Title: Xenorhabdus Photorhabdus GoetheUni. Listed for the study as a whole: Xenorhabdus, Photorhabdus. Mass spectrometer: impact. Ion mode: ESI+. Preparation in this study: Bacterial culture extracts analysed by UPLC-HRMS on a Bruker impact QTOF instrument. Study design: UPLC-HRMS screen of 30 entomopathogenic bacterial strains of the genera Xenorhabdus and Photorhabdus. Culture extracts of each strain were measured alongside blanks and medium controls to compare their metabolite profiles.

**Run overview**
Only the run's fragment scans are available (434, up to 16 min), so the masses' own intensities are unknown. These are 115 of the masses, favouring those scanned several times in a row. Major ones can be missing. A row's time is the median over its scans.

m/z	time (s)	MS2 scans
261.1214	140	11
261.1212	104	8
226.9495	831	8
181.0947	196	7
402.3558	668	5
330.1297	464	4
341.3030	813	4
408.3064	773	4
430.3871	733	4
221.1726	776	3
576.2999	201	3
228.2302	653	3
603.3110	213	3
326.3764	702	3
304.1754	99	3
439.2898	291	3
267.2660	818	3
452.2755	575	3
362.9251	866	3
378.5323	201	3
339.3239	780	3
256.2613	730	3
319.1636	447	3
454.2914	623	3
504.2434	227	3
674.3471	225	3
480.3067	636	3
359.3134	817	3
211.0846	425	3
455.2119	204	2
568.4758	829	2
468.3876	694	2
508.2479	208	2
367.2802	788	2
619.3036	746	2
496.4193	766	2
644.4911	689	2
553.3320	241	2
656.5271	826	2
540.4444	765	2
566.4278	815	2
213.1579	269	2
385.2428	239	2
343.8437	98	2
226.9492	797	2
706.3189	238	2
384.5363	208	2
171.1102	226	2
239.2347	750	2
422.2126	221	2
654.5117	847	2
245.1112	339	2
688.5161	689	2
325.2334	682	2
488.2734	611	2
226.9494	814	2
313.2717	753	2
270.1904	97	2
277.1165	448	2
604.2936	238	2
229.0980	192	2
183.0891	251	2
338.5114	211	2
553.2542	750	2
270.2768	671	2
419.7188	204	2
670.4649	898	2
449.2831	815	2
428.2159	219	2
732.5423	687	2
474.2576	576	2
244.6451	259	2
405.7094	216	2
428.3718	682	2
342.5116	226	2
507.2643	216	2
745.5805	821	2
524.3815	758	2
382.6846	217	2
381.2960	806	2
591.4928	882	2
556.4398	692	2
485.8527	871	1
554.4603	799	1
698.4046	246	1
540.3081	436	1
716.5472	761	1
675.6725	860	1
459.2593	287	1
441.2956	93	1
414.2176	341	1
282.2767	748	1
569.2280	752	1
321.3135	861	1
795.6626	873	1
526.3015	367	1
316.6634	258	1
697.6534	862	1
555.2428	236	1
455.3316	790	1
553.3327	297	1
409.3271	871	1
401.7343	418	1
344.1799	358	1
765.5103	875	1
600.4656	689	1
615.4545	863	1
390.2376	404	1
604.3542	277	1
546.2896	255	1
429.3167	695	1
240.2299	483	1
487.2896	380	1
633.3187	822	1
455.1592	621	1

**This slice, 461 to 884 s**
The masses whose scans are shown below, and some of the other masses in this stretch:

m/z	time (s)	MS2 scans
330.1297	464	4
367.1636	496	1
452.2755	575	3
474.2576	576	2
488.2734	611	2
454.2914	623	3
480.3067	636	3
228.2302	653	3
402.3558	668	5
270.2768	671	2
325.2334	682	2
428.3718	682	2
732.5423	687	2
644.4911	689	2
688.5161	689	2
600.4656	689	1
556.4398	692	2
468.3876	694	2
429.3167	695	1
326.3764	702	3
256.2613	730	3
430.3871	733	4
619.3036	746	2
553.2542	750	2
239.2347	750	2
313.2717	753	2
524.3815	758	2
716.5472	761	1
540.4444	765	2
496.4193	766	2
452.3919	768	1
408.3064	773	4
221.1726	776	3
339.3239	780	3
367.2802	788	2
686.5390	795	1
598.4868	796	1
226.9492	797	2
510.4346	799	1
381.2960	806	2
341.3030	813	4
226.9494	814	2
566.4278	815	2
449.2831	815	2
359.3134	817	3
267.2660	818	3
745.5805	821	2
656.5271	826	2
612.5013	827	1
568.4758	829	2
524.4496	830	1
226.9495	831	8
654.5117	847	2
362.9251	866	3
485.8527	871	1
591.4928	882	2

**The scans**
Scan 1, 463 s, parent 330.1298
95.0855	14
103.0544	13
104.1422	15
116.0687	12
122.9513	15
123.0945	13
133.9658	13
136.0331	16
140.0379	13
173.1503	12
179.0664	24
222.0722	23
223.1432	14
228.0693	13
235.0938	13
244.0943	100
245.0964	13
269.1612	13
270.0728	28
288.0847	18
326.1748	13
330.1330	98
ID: Small ions: 116.0687 C5H10NO2+, 95.0855 C7H11+. No confident formula. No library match.

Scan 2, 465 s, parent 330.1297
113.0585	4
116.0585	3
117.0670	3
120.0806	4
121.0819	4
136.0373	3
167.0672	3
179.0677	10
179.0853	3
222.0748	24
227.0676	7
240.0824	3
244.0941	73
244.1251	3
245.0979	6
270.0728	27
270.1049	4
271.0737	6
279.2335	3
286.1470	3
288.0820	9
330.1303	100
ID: Neutral losses: C3H6 to 288.0820. Ranked ion formulas (unconfirmed): C11H25NO8P+, score 0.33. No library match.

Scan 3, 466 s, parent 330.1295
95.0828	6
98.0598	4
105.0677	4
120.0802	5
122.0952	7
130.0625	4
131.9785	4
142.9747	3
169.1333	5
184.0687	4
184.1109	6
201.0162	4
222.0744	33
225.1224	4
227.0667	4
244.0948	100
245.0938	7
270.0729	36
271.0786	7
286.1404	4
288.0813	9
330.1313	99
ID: Ranked ion formulas (unconfirmed): C16H21NNaO5+, score 0.11. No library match.

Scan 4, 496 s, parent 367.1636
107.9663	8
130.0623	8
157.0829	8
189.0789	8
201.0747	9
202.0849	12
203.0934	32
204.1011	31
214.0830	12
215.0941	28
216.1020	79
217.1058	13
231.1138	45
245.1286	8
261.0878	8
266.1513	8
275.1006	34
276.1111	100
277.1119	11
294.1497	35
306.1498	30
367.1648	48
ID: Ion formula probably C21H23N2O4+.
Structure candidates for C21H22N2O4 [M+H]+, most likely first:
  COc1ccc2c(c1)C1(CCN(C(=O)COc3ccccc3)C1)C(=O)N2C 33%
  other 67%
Assigned peaks:
  367.1648 = C21H23N2O4+ precursor
  275.1006 = C14H15N2O4+ (loss of C7H8)
  266.1513 = C18H20NO+
  261.0878 = C18H13O2+
  231.1138 = C18H15+
  216.1020 = C13H14NO2+
  214.0830 = C13H12NO2+
  204.1011 = C12H14NO2+
  202.0849 = C12H12NO2+
  157.0829 = C8H13O3+
  130.0623 = C9H8N+

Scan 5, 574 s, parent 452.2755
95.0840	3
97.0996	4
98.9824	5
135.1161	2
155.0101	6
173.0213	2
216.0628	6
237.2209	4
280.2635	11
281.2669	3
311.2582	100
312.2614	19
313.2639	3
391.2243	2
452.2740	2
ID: [M+H]+ of LPE 16:1, C21H42NO7P (rule-based lipid annotation).
Assigned peaks:
  452.2740 = C21H43NO7P+ precursor
  311.2582 = C19H35O3+
  280.2635 = C18H34NO+
  98.9824 = H4O4P+

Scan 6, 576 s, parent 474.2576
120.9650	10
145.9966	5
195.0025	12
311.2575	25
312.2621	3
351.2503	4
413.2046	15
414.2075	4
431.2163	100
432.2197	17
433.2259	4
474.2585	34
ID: Elutes with scan 5, and the two masses fit one molecule, C21H42NO7P, as [M+H]+ there and [M+Na]+ here. Tentatively the lipid LPE 16:1 (C21H42NO7P, [M+Na]+).
Assigned peaks:
  474.2585 = C21H42NNaO7P+ precursor
  431.2163 = C19H37NaO7P+ (loss of C2H5N)
  413.2046 = C19H35NaO6P+ (loss of C2H7NO)
  311.2575 = C19H35O3+
  145.9966 = C2H6NNaO3P+

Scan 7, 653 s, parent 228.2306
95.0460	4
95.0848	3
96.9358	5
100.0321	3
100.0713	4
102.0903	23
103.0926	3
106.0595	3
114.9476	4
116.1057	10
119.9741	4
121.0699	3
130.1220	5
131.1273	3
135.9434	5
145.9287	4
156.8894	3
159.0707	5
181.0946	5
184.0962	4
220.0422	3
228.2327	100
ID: Ion formula probably C14H30NO+.

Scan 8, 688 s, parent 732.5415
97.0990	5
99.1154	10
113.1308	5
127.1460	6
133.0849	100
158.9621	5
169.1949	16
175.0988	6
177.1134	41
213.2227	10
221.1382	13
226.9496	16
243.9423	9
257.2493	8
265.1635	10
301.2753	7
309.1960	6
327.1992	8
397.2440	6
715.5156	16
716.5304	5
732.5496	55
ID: Neutral losses: NH3 to 715.5156. Small ions: 169.1949 C12H25+, 127.1460 C9H19+, 113.1308 C8H17+, 99.1154 C7H15+, 97.0990 C7H13+. No confident formula. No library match.

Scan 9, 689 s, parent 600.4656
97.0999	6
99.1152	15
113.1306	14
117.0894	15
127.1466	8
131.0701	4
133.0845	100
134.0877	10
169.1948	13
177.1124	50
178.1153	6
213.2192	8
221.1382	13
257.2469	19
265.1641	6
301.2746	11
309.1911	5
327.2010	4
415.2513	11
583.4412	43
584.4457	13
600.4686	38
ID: Composition C30H66NO10+; not identified further. Class: Organooxygen compounds.
Assigned peaks:
  600.4686 = C30H66NO10+ precursor
  583.4412 = C30H63O10+ (loss of NH3)
  415.2513 = C18H39O10+
  265.1641 = C12H25O6+
  257.2469 = C16H33O2+
  213.2192 = C14H29O+
  169.1948 = C12H25+
  133.0845 = C6H13O3+
  127.1466 = C9H19+
  117.0894 = C6H13O2+
  113.1306 = C8H17+
  99.1152 = C7H15+
  97.0999 = C7H13+

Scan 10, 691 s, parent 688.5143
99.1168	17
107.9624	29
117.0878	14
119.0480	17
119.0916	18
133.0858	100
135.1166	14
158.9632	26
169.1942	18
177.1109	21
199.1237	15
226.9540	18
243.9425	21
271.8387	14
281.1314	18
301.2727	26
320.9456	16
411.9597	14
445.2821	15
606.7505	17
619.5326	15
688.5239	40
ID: Ion formula probably C34H74NO12+.

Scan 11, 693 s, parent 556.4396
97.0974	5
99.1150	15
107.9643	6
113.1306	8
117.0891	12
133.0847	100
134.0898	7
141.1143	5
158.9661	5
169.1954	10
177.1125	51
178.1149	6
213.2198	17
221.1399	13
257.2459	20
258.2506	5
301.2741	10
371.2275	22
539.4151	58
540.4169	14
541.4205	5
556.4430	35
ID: Composition C28H62NO9+; not identified further. Class: Organooxygen compounds.
Assigned peaks:
  556.4430 = C28H62NO9+ precursor
  539.4151 = C28H59O9+ (loss of NH3)
  371.2275 = C16H35O9+
  257.2459 = C16H33O2+
  213.2198 = C14H29O+
  169.1954 = C12H25+
  133.0847 = C6H13O3+
  117.0891 = C6H13O2+
  113.1306 = C8H17+
  99.1150 = C7H15+

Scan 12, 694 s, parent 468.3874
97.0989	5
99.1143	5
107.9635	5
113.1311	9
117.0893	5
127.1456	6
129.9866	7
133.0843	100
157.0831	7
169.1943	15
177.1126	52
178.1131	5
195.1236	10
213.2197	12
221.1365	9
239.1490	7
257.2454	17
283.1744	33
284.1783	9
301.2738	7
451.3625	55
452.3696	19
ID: Composition C24H54NO7+; not identified further. Class: Organooxygen compounds.
Assigned peaks:
  451.3625 = C24H51O7+ (loss of NH3)
  283.1744 = C12H27O7+
  257.2454 = C16H33O2+
  213.2197 = C14H29O+
  169.1943 = C12H25+
  157.0831 = C8H13O3+
  127.1456 = C9H19+
  117.0893 = C6H13O2+
  113.1311 = C8H17+
  99.1143 = C7H15+
  97.0989 = C7H13+

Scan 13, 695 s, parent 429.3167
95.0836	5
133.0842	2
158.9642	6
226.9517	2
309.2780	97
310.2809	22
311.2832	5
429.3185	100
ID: Ranked ion formulas (unconfirmed): C24H45O6+, score 0.21. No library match.

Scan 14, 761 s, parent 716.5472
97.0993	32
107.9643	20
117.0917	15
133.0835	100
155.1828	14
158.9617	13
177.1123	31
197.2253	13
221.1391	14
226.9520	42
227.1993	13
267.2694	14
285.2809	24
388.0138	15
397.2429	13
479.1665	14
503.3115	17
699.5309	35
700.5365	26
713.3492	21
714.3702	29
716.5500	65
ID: Small ions: 117.0917 C6H13O2+, 97.0993 C7H13+. No confident formula. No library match.

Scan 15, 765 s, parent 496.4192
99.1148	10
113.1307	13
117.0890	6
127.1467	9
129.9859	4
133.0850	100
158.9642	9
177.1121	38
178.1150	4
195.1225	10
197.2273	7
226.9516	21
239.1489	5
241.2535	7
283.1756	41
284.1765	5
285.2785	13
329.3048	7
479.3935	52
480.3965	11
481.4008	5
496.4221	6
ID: Ion formula probably C26H58NO7+. A better scan would help confirm this.
Structure candidates for C26H54O7 [M+NH4]+, most likely first:
  3,6,9,12,15,18-Hexaoxadotriacontan-1-ol, CCCCCCCCCCCCCCOCCOCCOCCOCCOCCOCCO 25%
  other 75%
Assigned peaks:
  479.3935 = C26H55O7+ (loss of NH3)
  283.1756 = C12H27O7+
  195.1225 = C8H19O5+
  127.1467 = C9H19+
  117.0890 = C6H13O2+
  113.1307 = C8H17+
  99.1148 = C7H15+

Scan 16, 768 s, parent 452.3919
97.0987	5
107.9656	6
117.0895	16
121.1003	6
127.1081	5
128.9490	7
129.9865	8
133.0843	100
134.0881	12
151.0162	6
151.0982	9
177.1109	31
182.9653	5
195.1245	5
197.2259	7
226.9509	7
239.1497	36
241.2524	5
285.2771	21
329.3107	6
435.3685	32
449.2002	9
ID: Ion C24H54NO6+, likely [M+NH4]+ of C24H50O6; structure open. Class: Organooxygen compounds.
Structure candidates for C24H50O6 [M+NH4]+, most likely first:
  CCCCCCCCCCCCCCOCCOCCOCCOCCOCCO 53%
  other 47%
Assigned peaks:
  435.3685 = C24H51O6+ (loss of NH3)
  241.2524 = C16H33O+
  197.2259 = C14H29+
  121.1003 = C9H13+
  117.0895 = C6H13O2+
  97.0987 = C7H13+

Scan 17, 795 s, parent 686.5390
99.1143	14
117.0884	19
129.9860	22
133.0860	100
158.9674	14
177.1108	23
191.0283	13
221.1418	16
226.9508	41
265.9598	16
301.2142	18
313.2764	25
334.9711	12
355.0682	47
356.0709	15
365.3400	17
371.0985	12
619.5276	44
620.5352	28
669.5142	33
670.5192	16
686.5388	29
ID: Ion formula probably C35H76NO11+.

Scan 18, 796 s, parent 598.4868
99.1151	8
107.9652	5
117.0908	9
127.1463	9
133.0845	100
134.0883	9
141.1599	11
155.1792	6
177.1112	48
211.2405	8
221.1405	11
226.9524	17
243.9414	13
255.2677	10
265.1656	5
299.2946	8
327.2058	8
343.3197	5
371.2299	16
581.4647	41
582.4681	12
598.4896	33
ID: [M+NH4]+ of C31H64O9; a weak lead is CCCCCCCCCCCCCCCOCCOCCOCCOCCOCCOCCOCCOCCO or something close to it. Class: Organooxygen compounds.
Structure candidates for C31H64O9 [M+NH4]+, most likely first:
  CCCCCCCCCCCCCCCOCCOCCOCCOCCOCCOCCOCCOCCO 41%
  other 59%
Assigned peaks:
  598.4896 = C31H68NO9+ precursor
  299.2946 = C19H39O2+
  255.2677 = C17H35O+
  211.2405 = C15H31+
  155.1792 = C11H23+
  127.1463 = C9H19+
  117.0908 = C6H13O2+
  99.1151 = C7H15+

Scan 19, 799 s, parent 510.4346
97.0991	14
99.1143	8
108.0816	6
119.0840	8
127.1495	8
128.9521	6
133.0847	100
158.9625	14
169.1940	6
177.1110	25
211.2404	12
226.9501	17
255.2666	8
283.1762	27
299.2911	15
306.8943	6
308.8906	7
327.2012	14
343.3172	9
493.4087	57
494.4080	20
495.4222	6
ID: Ion formula probably C27H60NO7+.
Assigned peaks:
  493.4087 = C27H57O7+ (loss of NH3)
  255.2666 = C17H35O+
  211.2404 = C15H31+
  169.1940 = C12H25+
  119.0840 = C9H11+
  99.1143 = C7H15+
  97.0991 = C7H13+

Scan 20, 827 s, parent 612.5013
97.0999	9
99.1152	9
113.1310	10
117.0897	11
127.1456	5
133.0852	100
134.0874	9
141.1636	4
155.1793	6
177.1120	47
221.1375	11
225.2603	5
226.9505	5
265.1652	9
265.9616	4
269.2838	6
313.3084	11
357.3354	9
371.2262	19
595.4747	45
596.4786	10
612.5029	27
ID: Ion C32H70NO9+, likely [M+NH4]+ of C32H66O9; structure open. Class: Organooxygen compounds.
Structure candidates for C32H66O9 [M+NH4]+, most likely first:
  CCCCCCCCCCCCCCCCOCCOCCOCCOCCOCCOCCOCCOCCO 48%
  other 52%
Assigned peaks:
  612.5029 = C32H70NO9+ precursor
  595.4747 = C32H67O9+ (loss of NH3)
  371.2262 = C16H35O9+
  313.3084 = C20H41O2+
  269.2838 = C18H37O+
  155.1793 = C11H23+
  141.1636 = C10H21+
  127.1456 = C9H19+
  117.0897 = C6H13O2+
  113.1310 = C8H17+
  99.1152 = C7H15+
  97.0999 = C7H13+

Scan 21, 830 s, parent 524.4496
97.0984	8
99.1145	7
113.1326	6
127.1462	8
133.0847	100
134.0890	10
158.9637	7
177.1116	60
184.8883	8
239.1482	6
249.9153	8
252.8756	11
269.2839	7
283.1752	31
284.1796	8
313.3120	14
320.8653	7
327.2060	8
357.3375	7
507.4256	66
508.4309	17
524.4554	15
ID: [M+NH4]+ of C28H58O7; a weak lead is CCCCCCCCCCCCCCCCOCCOCCOCCOCCOCCOCCO or something close to it.
Structure candidates for C28H58O7 [M+NH4]+, most likely first:
  CCCCCCCCCCCCCCCCOCCOCCOCCOCCOCCOCCO 41%
  other 59%
Assigned peaks:
  507.4256 = C28H59O7+ (loss of NH3)
  269.2839 = C18H37O+
  239.1482 = C10H23O6+
  127.1462 = C9H19+
  113.1326 = C8H17+
  99.1145 = C7H15+
  97.0984 = C7H13+

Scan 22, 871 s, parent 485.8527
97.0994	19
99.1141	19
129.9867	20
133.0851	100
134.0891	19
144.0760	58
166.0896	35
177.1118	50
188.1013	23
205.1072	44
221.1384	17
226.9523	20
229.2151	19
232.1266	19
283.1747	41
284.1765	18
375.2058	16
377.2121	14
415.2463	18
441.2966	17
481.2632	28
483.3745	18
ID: Small ions: 99.1141 C7H15+, 97.0994 C7H13+. No confident formula. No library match.

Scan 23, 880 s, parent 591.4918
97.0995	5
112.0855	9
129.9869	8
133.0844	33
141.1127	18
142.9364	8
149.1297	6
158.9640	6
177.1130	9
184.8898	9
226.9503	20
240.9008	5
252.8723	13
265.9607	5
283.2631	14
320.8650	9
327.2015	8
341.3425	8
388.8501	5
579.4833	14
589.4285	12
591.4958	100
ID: Small ions: 97.0995 C7H13+. No confident formula. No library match.

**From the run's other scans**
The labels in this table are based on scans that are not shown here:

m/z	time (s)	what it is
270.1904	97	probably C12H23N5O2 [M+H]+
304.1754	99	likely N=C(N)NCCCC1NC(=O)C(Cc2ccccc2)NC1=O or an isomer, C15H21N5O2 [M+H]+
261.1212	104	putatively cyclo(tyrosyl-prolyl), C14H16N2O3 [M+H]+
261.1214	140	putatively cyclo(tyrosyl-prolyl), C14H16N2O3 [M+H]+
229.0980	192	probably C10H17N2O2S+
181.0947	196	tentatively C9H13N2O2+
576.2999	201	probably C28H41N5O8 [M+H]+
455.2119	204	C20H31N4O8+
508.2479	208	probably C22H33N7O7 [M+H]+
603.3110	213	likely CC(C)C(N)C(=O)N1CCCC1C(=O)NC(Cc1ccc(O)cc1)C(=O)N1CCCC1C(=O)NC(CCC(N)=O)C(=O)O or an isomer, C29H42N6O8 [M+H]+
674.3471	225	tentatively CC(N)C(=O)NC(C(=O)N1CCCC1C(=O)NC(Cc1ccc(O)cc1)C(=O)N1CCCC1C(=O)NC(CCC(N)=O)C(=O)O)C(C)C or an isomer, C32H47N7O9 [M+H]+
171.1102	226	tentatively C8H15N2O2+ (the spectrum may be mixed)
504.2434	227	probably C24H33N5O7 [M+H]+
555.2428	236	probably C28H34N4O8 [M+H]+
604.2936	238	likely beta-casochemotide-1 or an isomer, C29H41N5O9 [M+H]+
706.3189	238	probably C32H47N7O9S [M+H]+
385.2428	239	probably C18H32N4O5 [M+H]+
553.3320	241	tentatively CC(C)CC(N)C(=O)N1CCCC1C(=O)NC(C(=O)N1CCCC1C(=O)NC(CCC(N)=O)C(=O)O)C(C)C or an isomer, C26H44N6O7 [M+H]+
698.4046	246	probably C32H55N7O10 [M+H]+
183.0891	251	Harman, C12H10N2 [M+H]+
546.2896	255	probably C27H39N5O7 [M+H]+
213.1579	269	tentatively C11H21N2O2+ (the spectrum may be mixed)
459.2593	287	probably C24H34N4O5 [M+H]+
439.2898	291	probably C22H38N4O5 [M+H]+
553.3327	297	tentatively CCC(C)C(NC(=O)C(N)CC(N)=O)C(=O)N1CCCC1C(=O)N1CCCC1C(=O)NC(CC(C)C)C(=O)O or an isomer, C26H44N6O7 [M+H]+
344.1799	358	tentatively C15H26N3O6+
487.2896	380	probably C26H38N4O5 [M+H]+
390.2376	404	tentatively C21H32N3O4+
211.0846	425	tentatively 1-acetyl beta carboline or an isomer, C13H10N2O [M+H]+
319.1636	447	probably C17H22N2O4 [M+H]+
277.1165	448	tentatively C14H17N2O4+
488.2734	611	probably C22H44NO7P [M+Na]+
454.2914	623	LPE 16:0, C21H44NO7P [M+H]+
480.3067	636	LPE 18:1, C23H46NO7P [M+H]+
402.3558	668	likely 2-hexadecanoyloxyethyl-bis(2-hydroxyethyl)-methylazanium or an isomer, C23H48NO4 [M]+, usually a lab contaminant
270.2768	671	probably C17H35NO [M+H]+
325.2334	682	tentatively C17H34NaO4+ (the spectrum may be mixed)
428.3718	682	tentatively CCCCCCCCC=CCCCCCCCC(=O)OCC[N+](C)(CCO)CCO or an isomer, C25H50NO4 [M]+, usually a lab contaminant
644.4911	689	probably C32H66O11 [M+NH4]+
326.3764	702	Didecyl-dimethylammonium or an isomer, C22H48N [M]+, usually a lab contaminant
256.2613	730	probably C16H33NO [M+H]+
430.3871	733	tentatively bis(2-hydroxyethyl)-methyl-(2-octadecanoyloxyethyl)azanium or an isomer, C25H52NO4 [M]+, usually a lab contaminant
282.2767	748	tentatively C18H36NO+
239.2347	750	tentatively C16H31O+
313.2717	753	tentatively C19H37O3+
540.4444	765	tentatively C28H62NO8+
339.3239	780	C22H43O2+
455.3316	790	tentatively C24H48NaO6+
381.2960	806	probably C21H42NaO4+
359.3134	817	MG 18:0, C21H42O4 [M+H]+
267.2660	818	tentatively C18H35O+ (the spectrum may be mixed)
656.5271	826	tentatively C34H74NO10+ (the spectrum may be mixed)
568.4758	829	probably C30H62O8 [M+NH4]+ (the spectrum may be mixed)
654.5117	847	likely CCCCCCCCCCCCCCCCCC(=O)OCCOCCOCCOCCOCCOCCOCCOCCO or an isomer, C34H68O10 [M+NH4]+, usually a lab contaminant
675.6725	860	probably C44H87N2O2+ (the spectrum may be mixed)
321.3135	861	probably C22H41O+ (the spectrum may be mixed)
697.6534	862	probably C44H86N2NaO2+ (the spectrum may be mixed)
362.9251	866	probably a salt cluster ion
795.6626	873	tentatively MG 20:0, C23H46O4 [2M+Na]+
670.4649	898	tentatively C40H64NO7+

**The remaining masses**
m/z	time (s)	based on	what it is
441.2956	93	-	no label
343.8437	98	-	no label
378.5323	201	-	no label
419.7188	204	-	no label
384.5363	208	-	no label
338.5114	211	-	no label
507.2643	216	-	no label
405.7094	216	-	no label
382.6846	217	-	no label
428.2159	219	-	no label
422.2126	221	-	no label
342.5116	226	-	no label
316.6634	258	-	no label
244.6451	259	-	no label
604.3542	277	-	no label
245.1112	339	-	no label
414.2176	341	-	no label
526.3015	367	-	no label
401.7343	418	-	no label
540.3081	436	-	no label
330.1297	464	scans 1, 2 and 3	no label
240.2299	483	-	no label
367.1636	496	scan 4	tentatively C21H23N2O4+
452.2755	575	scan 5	LPE 16:1, C21H42NO7P [M+H]+
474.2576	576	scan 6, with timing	probably [M+Na]+ of the molecule that gives 452.2755 (LPE 16:1)
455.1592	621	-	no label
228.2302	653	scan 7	tentatively C14H30NO+
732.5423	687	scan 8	no label
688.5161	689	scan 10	tentatively C34H74NO12+
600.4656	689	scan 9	C30H66NO10+
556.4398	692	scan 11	C28H62NO9+
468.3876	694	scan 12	C24H54NO7+
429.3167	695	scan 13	no label
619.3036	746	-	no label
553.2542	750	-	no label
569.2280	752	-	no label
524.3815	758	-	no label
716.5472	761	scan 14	no label
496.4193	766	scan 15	tentatively C26H58NO7+
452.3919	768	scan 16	probably C24H50O6 [M+NH4]+
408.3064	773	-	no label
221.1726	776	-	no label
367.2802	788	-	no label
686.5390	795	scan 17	tentatively C35H76NO11+
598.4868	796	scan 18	tentatively CCCCCCCCCCCCCCCOCCOCCOCCOCCOCCOCCOCCOCCO or an isomer, C31H64O9 [M+NH4]+, usually a lab contaminant
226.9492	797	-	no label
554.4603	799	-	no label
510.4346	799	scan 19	tentatively C27H60NO7+
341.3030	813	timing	probably [M+H-H2O]+ of the molecule that gives 359.3134 (MG 18:0)
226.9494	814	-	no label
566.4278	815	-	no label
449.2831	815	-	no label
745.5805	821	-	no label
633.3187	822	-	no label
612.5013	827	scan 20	probably C32H66O9 [M+NH4]+
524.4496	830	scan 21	tentatively CCCCCCCCCCCCCCCCOCCOCCOCCOCCOCCOCCO or an isomer, C28H58O7 [M+NH4]+, usually a lab contaminant
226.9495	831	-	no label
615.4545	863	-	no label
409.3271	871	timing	probably [M+Na]+ of the molecule that gives 795.6626 (tentatively MG 20:0)
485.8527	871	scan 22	no label
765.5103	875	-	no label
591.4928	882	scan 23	no label

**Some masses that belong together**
- At 575 s, 2 masses probably come from one molecule, LPE 16:1 (C21H42NO7P): 452.2755 [M+H]+ and 474.2576 [M+Na]+.
- At 817 s, 2 masses probably come from one molecule, MG 18:0 (C21H42O4): 359.3134 [M+H]+ and 341.3030 [M+H-H2O]+.
- At 873 s, 2 masses probably come from one molecule, tentatively MG 20:0 (C23H46O4): 795.6626 [2M+Na]+ and 409.3271 [M+Na]+.